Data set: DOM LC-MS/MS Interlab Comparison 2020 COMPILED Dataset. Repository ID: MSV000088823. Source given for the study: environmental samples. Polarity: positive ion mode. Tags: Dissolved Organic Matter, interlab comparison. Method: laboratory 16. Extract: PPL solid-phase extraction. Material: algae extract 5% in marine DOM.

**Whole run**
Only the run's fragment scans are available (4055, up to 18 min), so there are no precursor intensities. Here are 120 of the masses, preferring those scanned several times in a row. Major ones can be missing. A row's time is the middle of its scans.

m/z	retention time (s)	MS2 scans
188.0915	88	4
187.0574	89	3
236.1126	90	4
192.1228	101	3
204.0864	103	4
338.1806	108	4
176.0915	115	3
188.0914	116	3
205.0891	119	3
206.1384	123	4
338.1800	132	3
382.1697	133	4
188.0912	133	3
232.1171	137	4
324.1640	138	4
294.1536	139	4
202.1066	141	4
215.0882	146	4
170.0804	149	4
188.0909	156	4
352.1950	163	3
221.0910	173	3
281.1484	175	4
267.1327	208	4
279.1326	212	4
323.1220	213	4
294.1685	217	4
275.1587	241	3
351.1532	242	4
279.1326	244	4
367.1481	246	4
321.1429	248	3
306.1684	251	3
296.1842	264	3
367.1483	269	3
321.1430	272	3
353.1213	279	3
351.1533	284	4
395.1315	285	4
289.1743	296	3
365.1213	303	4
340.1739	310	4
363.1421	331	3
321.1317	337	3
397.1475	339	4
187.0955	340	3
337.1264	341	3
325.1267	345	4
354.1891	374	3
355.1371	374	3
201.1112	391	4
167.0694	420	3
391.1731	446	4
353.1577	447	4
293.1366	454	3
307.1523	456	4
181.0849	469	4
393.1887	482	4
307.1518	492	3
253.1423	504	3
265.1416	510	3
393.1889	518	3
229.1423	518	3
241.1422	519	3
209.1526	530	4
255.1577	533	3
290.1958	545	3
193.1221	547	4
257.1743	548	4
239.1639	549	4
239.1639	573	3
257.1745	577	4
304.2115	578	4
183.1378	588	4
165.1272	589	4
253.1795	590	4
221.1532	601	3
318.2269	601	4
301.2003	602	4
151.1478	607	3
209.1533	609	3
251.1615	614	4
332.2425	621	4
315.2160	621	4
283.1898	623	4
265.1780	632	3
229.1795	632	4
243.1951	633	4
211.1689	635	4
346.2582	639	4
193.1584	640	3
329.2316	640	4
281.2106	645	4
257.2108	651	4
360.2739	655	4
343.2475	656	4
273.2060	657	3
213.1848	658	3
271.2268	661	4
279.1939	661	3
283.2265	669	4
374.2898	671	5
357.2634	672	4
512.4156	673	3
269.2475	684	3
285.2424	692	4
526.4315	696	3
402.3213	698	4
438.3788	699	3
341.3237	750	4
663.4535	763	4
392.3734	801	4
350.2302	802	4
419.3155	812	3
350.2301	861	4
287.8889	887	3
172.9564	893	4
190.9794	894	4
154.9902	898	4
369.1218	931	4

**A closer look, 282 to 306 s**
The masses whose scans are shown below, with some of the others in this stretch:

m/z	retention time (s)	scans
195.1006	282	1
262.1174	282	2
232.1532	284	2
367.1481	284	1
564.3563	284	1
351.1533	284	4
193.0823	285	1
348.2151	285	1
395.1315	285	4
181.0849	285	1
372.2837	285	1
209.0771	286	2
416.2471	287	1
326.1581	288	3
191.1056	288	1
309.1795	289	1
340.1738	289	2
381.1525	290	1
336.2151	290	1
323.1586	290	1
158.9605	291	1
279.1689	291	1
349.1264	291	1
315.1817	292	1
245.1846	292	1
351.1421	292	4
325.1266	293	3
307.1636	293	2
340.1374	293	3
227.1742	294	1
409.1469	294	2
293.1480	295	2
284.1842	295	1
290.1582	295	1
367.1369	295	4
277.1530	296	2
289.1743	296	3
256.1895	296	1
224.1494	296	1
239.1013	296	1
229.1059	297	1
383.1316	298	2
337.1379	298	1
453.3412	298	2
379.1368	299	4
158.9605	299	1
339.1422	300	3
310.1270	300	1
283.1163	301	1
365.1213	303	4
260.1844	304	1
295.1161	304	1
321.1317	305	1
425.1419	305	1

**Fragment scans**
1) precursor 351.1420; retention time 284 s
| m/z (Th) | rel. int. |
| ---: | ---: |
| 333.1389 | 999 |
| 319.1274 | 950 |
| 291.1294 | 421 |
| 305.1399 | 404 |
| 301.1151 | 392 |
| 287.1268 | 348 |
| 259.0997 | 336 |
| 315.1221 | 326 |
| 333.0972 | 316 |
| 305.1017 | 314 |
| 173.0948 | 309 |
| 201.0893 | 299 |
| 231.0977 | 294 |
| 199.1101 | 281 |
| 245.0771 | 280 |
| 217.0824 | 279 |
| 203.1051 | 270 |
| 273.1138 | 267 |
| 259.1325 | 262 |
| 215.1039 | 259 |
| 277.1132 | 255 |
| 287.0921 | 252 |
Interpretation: Likely calcium adduct ion: CaC18H28O2Cl+. (p = 0.57)

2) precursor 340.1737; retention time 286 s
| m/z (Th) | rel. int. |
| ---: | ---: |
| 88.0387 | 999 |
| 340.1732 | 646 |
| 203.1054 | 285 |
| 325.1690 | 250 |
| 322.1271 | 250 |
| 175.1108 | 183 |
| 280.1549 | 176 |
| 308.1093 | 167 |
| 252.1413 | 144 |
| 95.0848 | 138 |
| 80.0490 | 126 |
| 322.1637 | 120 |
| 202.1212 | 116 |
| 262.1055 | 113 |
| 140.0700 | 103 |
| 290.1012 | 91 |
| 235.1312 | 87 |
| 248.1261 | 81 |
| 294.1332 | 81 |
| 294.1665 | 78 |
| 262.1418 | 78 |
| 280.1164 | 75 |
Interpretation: Ion C17H26NO6+, likely [M+H]+ of C17H25NO6; structure open. (p = 0.85).
Assigned peaks: 80.0490 = C5H6N+ | 88.0387 = C3H6NO2+ | 95.0848 = C7H11+ | 140.0700 = C7H10NO2+ | 175.1108 = C12H15O+ | 202.1212 = C13H16NO+ | 203.1054 = C13H15O2+ | 235.1312 = C14H19O3+ | 248.1261 = C14H18NO3+ loss of C3H8O3 | 262.1055 = C14H16NO4+ | 262.1418 = C15H20NO3+ loss of C2H6O3 | 280.1164 = C14H18NO5+ loss of C3H8O | 280.1549 = C15H22NO4+ loss of C2H4O2 | 294.1332 = C15H20NO5+ loss of C2H6O | 322.1637 = C17H24NO5+ loss of H2O | 340.1732 = C17H26NO6+ precursor

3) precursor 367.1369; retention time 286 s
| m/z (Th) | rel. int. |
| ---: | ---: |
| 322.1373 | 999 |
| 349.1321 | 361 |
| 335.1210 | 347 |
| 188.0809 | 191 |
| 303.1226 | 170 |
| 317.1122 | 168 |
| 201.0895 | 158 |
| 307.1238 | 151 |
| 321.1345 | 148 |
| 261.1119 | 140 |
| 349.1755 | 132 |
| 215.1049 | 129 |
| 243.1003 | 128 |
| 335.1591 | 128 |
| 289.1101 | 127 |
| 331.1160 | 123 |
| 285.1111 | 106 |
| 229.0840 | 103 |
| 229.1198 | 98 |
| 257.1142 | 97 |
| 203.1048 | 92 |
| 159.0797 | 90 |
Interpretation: Ion C18H23O8+, likely [M+H]+ of C18H22O8; structure open.

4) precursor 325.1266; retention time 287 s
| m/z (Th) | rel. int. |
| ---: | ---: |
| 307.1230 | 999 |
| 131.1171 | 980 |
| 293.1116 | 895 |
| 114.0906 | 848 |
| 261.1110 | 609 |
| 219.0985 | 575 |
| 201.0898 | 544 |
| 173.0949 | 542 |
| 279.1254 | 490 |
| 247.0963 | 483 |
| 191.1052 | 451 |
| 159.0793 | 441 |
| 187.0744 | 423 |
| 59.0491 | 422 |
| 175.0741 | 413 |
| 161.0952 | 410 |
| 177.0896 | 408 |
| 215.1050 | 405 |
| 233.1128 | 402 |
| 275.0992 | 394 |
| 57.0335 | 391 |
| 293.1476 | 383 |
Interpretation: Reads as metal adduct ion. (p = 0.54)

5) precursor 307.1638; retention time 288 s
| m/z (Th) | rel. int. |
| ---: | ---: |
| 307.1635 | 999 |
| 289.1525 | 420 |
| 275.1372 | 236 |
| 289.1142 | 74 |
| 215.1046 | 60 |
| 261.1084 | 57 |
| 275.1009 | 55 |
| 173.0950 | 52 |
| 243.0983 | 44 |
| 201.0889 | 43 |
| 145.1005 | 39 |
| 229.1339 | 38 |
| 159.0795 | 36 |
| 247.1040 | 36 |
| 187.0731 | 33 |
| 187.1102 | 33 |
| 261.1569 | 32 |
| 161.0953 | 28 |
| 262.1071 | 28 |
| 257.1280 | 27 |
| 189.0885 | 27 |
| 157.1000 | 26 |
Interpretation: Ion C16H23N2O4+, likely [M+H]+ of C16H22N2O4; structure open. (p = 0.86).
Assigned peaks: 145.1005 = C11H13+ | 157.1000 = C12H13+ | 159.0795 = C11H11O+ | 161.0953 = C11H13O+ | 173.0950 = C12H13O+ | 187.1102 = C13H15O+ | 229.1339 = C14H17N2O+ loss of C2H6O3 | 257.1280 = C15H17N2O2+ | 262.1071 = C14H16NO4+ loss of C2H7N | 275.1372 = C15H19N2O3+ loss of CH4O | 289.1525 = C16H21N2O3+ loss of H2O | 307.1635 = C16H23N2O4+ precursor

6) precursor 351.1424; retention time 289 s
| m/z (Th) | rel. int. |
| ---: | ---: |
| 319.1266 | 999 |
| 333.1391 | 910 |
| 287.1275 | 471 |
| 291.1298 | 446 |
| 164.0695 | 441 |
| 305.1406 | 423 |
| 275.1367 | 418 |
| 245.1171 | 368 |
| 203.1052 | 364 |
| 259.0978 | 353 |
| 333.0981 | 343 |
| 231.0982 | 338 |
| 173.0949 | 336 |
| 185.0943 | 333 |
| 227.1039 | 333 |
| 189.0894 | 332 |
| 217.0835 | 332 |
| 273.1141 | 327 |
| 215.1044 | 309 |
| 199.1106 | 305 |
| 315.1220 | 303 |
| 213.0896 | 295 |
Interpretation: Likely calcium adduct ion: CaC18H28O2Cl+. (p = 0.57)

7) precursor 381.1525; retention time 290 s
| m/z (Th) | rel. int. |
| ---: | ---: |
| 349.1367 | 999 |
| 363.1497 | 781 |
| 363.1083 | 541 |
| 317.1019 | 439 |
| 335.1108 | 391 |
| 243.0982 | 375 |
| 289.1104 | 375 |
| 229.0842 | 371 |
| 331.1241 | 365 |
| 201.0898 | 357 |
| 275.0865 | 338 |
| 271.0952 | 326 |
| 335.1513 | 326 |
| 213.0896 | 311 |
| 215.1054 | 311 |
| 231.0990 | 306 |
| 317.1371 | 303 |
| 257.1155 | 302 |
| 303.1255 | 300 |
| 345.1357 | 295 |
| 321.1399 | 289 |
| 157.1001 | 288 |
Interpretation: Likely calcium adduct ion: CaC14H31NO6S+. (p = 0.67)

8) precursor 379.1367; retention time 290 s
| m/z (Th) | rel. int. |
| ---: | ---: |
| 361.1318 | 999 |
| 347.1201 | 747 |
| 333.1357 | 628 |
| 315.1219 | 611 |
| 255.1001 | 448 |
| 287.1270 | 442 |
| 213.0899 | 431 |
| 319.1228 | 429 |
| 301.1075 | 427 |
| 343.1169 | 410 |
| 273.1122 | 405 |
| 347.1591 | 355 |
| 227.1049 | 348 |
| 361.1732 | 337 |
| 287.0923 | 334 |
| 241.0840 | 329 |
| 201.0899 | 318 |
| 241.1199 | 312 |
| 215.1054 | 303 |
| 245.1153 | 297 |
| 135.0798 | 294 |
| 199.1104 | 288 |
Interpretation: Losses from the precursor: 2 H2O to 343.1169, CH2O2 + H2O to 315.1219. No formula scored well. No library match.

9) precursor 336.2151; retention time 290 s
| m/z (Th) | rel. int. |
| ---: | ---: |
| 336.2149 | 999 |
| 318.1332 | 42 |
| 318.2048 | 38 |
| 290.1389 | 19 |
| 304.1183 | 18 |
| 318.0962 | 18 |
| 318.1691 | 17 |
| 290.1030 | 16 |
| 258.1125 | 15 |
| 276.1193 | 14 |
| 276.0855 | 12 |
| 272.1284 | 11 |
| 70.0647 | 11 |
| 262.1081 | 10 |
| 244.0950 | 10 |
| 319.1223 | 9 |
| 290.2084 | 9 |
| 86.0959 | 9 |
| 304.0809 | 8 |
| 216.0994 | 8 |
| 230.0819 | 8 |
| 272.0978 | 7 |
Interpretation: Ion formula probably C19H30NO4+.

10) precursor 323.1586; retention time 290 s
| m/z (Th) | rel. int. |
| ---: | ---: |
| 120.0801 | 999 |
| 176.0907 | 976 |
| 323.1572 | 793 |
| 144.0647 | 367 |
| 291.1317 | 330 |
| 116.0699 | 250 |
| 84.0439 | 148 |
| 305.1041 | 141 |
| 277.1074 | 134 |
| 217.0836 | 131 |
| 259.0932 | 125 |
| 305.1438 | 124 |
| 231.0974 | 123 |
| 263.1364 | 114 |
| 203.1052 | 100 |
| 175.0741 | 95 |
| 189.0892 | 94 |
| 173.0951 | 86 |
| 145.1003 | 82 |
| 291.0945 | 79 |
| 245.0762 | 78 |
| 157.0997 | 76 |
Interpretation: [M+H]+ of C16H22N2O5; probably COC(=O)CCC(NC(=O)C(N)Cc1ccccc1)C(=O)OC or a near isomer. (p = 0.71).
Assigned peaks: 84.0439 = C4H6NO+ | 116.0699 = C5H10NO2+ | 120.0801 = C8H10N+ | 144.0647 = C6H10NO3+ | 145.1003 = C11H13+ | 157.0997 = C12H13+ | 173.0951 = C12H13O+ | 175.0741 = C11H11O2+ | 176.0907 = C7H14NO4+ | 189.0892 = C12H13O2+ | 203.1052 = C13H15O2+ | 231.0974 = C9H15N2O5+ loss of C7H8 | 277.1074 = C15H17O5+ loss of CH6N2 | 291.1317 = C15H19N2O4+ loss of CH4O | 323.1572 = C16H23N2O5+ precursor

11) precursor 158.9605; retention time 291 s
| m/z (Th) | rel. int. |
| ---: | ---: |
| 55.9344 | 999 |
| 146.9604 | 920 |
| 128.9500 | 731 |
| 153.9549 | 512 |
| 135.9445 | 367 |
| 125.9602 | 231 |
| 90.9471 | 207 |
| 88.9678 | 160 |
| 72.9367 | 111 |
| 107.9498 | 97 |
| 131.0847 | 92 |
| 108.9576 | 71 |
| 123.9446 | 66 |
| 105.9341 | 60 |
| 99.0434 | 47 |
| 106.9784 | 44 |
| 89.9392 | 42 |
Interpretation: Reads as inorganic or metal-containing ion. (p = 0.80)

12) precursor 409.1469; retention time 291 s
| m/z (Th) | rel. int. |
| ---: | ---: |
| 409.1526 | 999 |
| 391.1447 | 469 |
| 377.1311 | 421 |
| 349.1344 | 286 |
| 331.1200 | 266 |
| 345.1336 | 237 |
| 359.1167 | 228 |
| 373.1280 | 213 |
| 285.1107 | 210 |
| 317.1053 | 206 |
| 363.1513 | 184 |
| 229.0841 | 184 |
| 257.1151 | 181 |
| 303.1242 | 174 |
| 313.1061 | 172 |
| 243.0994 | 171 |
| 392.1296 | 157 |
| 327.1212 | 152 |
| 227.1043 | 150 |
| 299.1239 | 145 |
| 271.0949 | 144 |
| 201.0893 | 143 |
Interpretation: Losses from the precursor: C6H12O6 to 229.0841. No formula scored well. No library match.

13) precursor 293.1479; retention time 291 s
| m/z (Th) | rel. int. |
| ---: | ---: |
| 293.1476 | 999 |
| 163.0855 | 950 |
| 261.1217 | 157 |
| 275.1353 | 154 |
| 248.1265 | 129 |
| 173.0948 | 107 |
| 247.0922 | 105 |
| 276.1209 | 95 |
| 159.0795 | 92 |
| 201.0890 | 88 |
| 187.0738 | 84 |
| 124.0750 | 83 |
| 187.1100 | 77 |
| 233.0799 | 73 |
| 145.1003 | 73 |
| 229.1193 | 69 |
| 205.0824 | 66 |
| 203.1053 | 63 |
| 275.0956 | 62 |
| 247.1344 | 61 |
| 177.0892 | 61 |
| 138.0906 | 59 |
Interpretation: Ion C15H21N2O4+, likely [M+H]+ of C15H20N2O4; structure open. (p = 0.70).
Assigned peaks: 124.0750 = C7H10NO+ | 138.0906 = C8H12NO+ | 145.1003 = C11H13+ | 159.0795 = C11H11O+ | 163.0855 = C9H11N2O+ | 173.0948 = C12H13O+ | 187.0738 = C12H11O2+ | 187.1100 = C13H15O+ | 203.1053 = C13H15O2+ loss of C2H6N2O2 | 233.0799 = C13H13O4+ loss of C2H8N2 | 248.1265 = C14H18NO3+ loss of CH3NO | 261.1217 = C14H17N2O3+ loss of CH4O | 276.1209 = C15H18NO4+ loss of NH3 | 293.1476 = C15H21N2O4+ precursor

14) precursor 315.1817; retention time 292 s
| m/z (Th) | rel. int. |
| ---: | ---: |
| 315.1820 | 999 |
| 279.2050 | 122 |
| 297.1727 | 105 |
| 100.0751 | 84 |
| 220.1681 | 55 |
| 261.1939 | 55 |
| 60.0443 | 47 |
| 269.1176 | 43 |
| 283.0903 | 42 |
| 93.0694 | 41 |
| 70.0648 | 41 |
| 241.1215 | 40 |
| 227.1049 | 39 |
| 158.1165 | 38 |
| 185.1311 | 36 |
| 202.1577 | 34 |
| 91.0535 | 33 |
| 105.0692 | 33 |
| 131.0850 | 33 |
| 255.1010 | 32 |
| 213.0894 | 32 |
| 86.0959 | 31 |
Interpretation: Losses from the precursor: HCl to 279.2050. By mass alone: 131.0850 C10H11+, 105.0692 C8H9+, 93.0694 C7H9+, 91.0535 C7H7+, 86.0959 C5H12N+, 70.0648 C4H8N+, 60.0443 C2H6NO+. No formula scored well. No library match.

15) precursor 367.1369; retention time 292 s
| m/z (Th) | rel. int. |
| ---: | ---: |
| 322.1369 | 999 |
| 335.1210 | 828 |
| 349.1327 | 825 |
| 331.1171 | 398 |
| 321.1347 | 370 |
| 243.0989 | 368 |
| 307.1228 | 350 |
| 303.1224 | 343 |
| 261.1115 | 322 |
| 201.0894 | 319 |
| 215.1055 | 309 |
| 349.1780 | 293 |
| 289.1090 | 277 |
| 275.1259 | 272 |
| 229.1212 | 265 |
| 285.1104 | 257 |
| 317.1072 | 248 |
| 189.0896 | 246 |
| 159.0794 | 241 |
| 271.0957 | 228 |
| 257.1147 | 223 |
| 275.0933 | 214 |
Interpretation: Losses from the precursor: 2 H2O to 331.1171. No formula scored well. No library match.

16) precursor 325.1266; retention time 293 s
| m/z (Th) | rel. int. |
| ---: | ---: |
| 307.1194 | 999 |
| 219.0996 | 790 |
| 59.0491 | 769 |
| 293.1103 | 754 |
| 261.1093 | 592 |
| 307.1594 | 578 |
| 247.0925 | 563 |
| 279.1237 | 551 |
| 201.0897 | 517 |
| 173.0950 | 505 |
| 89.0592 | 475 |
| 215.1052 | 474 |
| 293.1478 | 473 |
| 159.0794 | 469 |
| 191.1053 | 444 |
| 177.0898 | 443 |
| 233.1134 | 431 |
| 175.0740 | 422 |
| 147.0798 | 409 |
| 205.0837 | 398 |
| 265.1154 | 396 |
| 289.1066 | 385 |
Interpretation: Ion C16H21O7+, likely [M+H]+ of C16H20O7; structure open. (p = 0.95).
Assigned peaks: 59.0491 = C3H7O+ | 89.0592 = C4H9O2+ | 147.0798 = C10H11O+ | 159.0794 = C11H11O+ | 173.0950 = C12H13O+ | 175.0740 = C11H11O2+ | 177.0898 = C11H13O2+ | 191.1053 = C12H15O2+ | 201.0897 = C13H13O2+ | 215.1052 = C14H15O2+ | 219.0996 = C13H15O3+ | 279.1237 = C15H19O5+ loss of CH2O2 | 289.1066 = C16H17O5+ loss of 2 H2O

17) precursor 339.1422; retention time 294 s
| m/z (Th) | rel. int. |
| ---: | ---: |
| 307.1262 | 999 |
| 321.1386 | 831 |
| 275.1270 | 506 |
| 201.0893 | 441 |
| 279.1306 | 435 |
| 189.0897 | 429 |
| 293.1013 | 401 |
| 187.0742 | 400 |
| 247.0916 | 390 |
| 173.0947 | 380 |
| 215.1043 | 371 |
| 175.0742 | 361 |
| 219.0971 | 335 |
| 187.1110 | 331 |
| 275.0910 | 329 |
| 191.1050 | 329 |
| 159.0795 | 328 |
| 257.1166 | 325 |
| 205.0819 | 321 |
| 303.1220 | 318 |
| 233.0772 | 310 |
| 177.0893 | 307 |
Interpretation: Losses from the precursor: 2 H2O to 303.1220, C2H6O to 293.1013, CH2O2 + H2O to 275.1270, C6H12O6 to 159.0795. No formula scored well. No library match.

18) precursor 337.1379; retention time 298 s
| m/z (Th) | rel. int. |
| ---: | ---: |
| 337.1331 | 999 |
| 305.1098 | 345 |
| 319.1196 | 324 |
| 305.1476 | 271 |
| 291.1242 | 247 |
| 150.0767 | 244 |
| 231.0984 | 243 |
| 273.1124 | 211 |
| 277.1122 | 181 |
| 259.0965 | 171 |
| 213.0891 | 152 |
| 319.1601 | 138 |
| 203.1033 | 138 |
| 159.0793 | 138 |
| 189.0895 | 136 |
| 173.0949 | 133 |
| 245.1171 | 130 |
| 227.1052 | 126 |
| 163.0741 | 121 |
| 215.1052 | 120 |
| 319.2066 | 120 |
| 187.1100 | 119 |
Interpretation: Ion formula probably C16H21N2O6+. This spectrum alone may not be enough to confirm it. (p = 0.51).
Assigned peaks: 150.0767 = C5H12NO4+ | 159.0793 = C11H11O+ | 163.0741 = C10H11O2+ | 173.0949 = C12H13O+ | 187.1100 = C13H15O+ | 189.0895 = C12H13O2+ | 203.1033 = C8H15N2O4+ | 213.0891 = C14H13O2+ | 215.1052 = C14H15O2+ | 227.1052 = C15H15O2+ | 231.0984 = C9H15N2O5+ | 245.1171 = C15H17O3+ loss of CH4N2O3 | 259.0965 = C15H15O4+ loss of CH6N2O2

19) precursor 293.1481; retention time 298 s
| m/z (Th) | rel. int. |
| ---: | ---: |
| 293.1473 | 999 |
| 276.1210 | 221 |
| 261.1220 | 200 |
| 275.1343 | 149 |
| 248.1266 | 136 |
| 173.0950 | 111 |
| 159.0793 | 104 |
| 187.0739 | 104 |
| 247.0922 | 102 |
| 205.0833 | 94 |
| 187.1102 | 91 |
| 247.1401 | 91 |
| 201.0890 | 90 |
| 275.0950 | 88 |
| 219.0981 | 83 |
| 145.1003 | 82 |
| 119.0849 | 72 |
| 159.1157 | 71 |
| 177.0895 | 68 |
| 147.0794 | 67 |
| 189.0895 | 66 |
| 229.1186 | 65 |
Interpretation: Ion C15H21N2O4+, likely [M+H]+ of C15H20N2O4; structure open. (p = 0.78).
Ranked candidates for C15H20N2O4 [M+H]+: 0.17 Bripiodionen, CC(C)C1OC(=C2C(=O)C(CC(N)=O)N=C2O)C=CC1C | 0.12 Epiderstatin, CC1CC(C)C(O)=NC1=CC(=O)CC1CC(=O)N=C(O)C1 | 0.71 none of these
Assigned peaks: 119.0849 = C9H11+ | 145.1003 = C11H13+ | 147.0794 = C10H11O+ | 159.0793 = C11H11O+ | 159.1157 = C12H15+ | 173.0950 = C12H13O+ | 177.0895 = C11H13O2+ | 187.0739 = C12H11O2+ | 187.1102 = C13H15O+ | 189.0895 = C12H13O2+ | 229.1186 = C10H17N2O4+ loss of C5H4 | 248.1266 = C14H18NO3+ loss of CH3NO | 261.1220 = C14H17N2O3+ loss of CH4O | 276.1210 = C15H18NO4+ loss of NH3 | 293.1473 = C15H21N2O4+ precursor

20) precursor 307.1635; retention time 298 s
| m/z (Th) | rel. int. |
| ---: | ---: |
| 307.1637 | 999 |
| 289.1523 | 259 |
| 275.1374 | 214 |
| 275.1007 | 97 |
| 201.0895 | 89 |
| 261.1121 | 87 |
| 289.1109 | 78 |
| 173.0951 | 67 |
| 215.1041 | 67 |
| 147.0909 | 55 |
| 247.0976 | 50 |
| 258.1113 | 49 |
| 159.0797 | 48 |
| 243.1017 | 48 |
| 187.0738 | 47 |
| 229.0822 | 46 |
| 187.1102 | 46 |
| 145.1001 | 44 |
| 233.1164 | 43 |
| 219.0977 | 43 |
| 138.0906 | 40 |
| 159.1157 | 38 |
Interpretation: Ion formula probably C16H23N2O4+. (p = 0.59).
Assigned peaks: 138.0906 = C8H12NO+ | 145.1001 = C11H13+ | 147.0909 = C9H11N2+ | 159.0797 = C11H11O+ | 159.1157 = C12H15+ | 173.0951 = C12H13O+ | 187.0738 = C12H11O2+ | 187.1102 = C13H15O+ | 201.0895 = C13H13O2+ | 233.1164 = C14H17O3+ loss of C2H6N2O | 243.1017 = C15H15O3+ | 258.1113 = C15H16NO3+ | 261.1121 = C15H17O4+ loss of CH6N2 | 275.1374 = C15H19N2O3+ loss of CH4O | 289.1523 = C16H21N2O3+ loss of H2O | 307.1637 = C16H23N2O4+ precursor

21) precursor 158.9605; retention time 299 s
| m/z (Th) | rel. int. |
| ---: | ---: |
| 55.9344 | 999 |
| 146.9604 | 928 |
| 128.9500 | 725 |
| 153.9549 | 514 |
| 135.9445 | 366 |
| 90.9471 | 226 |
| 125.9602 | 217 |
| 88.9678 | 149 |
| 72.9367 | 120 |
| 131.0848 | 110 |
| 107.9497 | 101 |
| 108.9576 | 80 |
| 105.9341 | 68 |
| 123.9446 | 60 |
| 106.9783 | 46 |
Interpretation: Reads as inorganic or metal-containing ion. (p = 0.80)

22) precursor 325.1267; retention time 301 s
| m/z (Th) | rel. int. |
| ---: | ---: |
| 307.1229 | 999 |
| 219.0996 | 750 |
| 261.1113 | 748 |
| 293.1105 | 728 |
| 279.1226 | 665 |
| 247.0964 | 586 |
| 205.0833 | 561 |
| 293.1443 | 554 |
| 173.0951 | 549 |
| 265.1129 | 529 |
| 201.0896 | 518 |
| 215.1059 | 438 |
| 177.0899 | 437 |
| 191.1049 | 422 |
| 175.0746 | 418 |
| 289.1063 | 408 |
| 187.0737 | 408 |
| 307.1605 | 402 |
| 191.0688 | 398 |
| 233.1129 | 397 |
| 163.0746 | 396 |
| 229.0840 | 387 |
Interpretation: Ion C16H21O7+, likely [M+H]+ of C16H20O7; structure open. (p = 0.86).
Assigned peaks: 163.0746 = C10H11O2+ | 173.0951 = C12H13O+ | 175.0746 = C11H11O2+ | 177.0899 = C11H13O2+ | 187.0737 = C12H11O2+ | 191.0688 = C11H11O3+ | 191.1049 = C12H15O2+ | 201.0896 = C13H13O2+ | 215.1059 = C14H15O2+ | 219.0996 = C13H15O3+ | 229.0840 = C14H13O3+ | 247.0964 = C14H15O4+ loss of C2H6O3 | 261.1113 = C15H17O4+ loss of CH2O2 + H2O | 279.1226 = C15H19O5+ loss of CH2O2 | 289.1063 = C16H17O5+ loss of 2 H2O

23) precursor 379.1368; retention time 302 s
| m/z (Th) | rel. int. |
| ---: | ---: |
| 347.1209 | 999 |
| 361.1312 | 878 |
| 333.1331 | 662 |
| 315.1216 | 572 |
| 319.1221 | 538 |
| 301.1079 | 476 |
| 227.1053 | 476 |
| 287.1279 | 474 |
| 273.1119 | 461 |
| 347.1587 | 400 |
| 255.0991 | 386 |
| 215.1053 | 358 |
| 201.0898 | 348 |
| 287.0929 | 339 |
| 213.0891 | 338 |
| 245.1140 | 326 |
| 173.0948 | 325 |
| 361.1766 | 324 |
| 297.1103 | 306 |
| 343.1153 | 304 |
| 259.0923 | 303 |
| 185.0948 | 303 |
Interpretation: Losses from the precursor: 2 H2O to 343.1153, CH2O2 + H2O to 315.1216. No formula scored well. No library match.

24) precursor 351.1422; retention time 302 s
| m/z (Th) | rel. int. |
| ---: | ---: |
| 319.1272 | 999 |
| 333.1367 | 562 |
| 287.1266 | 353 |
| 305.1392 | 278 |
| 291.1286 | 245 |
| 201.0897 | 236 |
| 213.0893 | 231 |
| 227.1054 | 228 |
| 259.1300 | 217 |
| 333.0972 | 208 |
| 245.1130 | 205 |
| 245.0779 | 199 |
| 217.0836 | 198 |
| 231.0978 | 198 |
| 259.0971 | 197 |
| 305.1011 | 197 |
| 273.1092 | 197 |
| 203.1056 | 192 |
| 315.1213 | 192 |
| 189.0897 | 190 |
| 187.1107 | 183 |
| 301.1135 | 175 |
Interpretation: Likely calcium adduct ion: CaC18H28O2Cl+. (p = 0.57)

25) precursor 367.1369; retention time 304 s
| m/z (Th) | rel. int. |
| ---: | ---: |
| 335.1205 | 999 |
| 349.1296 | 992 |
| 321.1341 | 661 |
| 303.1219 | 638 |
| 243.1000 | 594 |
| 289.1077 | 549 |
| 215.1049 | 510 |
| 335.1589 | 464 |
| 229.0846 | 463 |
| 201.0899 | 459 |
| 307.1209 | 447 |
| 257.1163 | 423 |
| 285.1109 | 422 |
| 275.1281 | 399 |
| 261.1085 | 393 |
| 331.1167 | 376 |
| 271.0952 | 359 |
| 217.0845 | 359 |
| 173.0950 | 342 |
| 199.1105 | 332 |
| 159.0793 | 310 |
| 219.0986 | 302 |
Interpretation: Losses from the precursor: 2 H2O to 331.1167, CH2O2 + H2O to 303.1219. No formula scored well. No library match.

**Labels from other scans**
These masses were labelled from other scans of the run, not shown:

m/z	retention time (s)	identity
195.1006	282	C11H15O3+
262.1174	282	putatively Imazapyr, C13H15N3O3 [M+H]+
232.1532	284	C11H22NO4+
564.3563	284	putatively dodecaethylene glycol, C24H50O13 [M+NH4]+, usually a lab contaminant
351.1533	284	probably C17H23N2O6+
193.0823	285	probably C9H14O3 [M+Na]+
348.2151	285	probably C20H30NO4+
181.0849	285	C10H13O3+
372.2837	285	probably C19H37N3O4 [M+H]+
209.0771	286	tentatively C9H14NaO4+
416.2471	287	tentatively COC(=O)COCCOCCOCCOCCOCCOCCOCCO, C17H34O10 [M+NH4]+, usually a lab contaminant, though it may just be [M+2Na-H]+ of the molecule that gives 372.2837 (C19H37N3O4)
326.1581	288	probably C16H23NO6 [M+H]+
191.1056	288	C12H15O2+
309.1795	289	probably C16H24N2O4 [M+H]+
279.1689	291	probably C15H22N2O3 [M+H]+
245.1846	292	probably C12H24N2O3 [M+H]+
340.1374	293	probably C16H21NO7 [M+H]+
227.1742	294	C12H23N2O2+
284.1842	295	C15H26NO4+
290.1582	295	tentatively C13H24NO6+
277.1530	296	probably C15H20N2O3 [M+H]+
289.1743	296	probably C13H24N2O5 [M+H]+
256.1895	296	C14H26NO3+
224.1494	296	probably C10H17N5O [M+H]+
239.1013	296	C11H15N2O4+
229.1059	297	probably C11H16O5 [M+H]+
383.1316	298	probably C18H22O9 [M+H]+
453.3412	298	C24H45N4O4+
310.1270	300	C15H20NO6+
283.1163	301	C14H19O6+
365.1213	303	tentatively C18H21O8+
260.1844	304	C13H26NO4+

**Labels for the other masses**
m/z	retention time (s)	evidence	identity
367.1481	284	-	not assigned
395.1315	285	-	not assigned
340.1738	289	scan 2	probably C17H25NO6 [M+H]+
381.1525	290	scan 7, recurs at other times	probably a calcium adduct ion (perhaps background, or a peak's tail)
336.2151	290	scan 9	tentatively C19H30NO4+
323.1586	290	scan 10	likely COC(=O)CCC(NC(=O)C(N)Cc1ccccc1)C(=O)OC or an isomer, C16H22N2O5 [M+H]+
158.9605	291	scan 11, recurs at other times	probably an inorganic or metal-containing ion (perhaps background, or a peak's tail)
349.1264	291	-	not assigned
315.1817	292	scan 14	not assigned
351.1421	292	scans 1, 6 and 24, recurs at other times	probably a calcium adduct ion (perhaps background, or a peak's tail)
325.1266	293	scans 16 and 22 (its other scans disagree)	probably C16H20O7 [M+H]+
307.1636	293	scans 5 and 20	probably C16H22N2O4 [M+H]+
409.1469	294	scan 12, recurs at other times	not assigned (perhaps background, or a peak's tail)
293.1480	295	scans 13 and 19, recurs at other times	probably C15H20N2O4 [M+H]+ (perhaps background, or a peak's tail)
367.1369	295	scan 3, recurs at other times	probably C18H22O8 [M+H]+ (perhaps background, or a peak's tail)
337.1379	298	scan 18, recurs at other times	tentatively C16H21N2O6+ (perhaps background, or a peak's tail)
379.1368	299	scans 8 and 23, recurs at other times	not assigned (perhaps background, or a peak's tail)
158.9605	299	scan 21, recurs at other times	probably an inorganic or metal-containing ion (perhaps background, or a peak's tail)
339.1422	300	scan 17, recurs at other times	not assigned (perhaps background, or a peak's tail)
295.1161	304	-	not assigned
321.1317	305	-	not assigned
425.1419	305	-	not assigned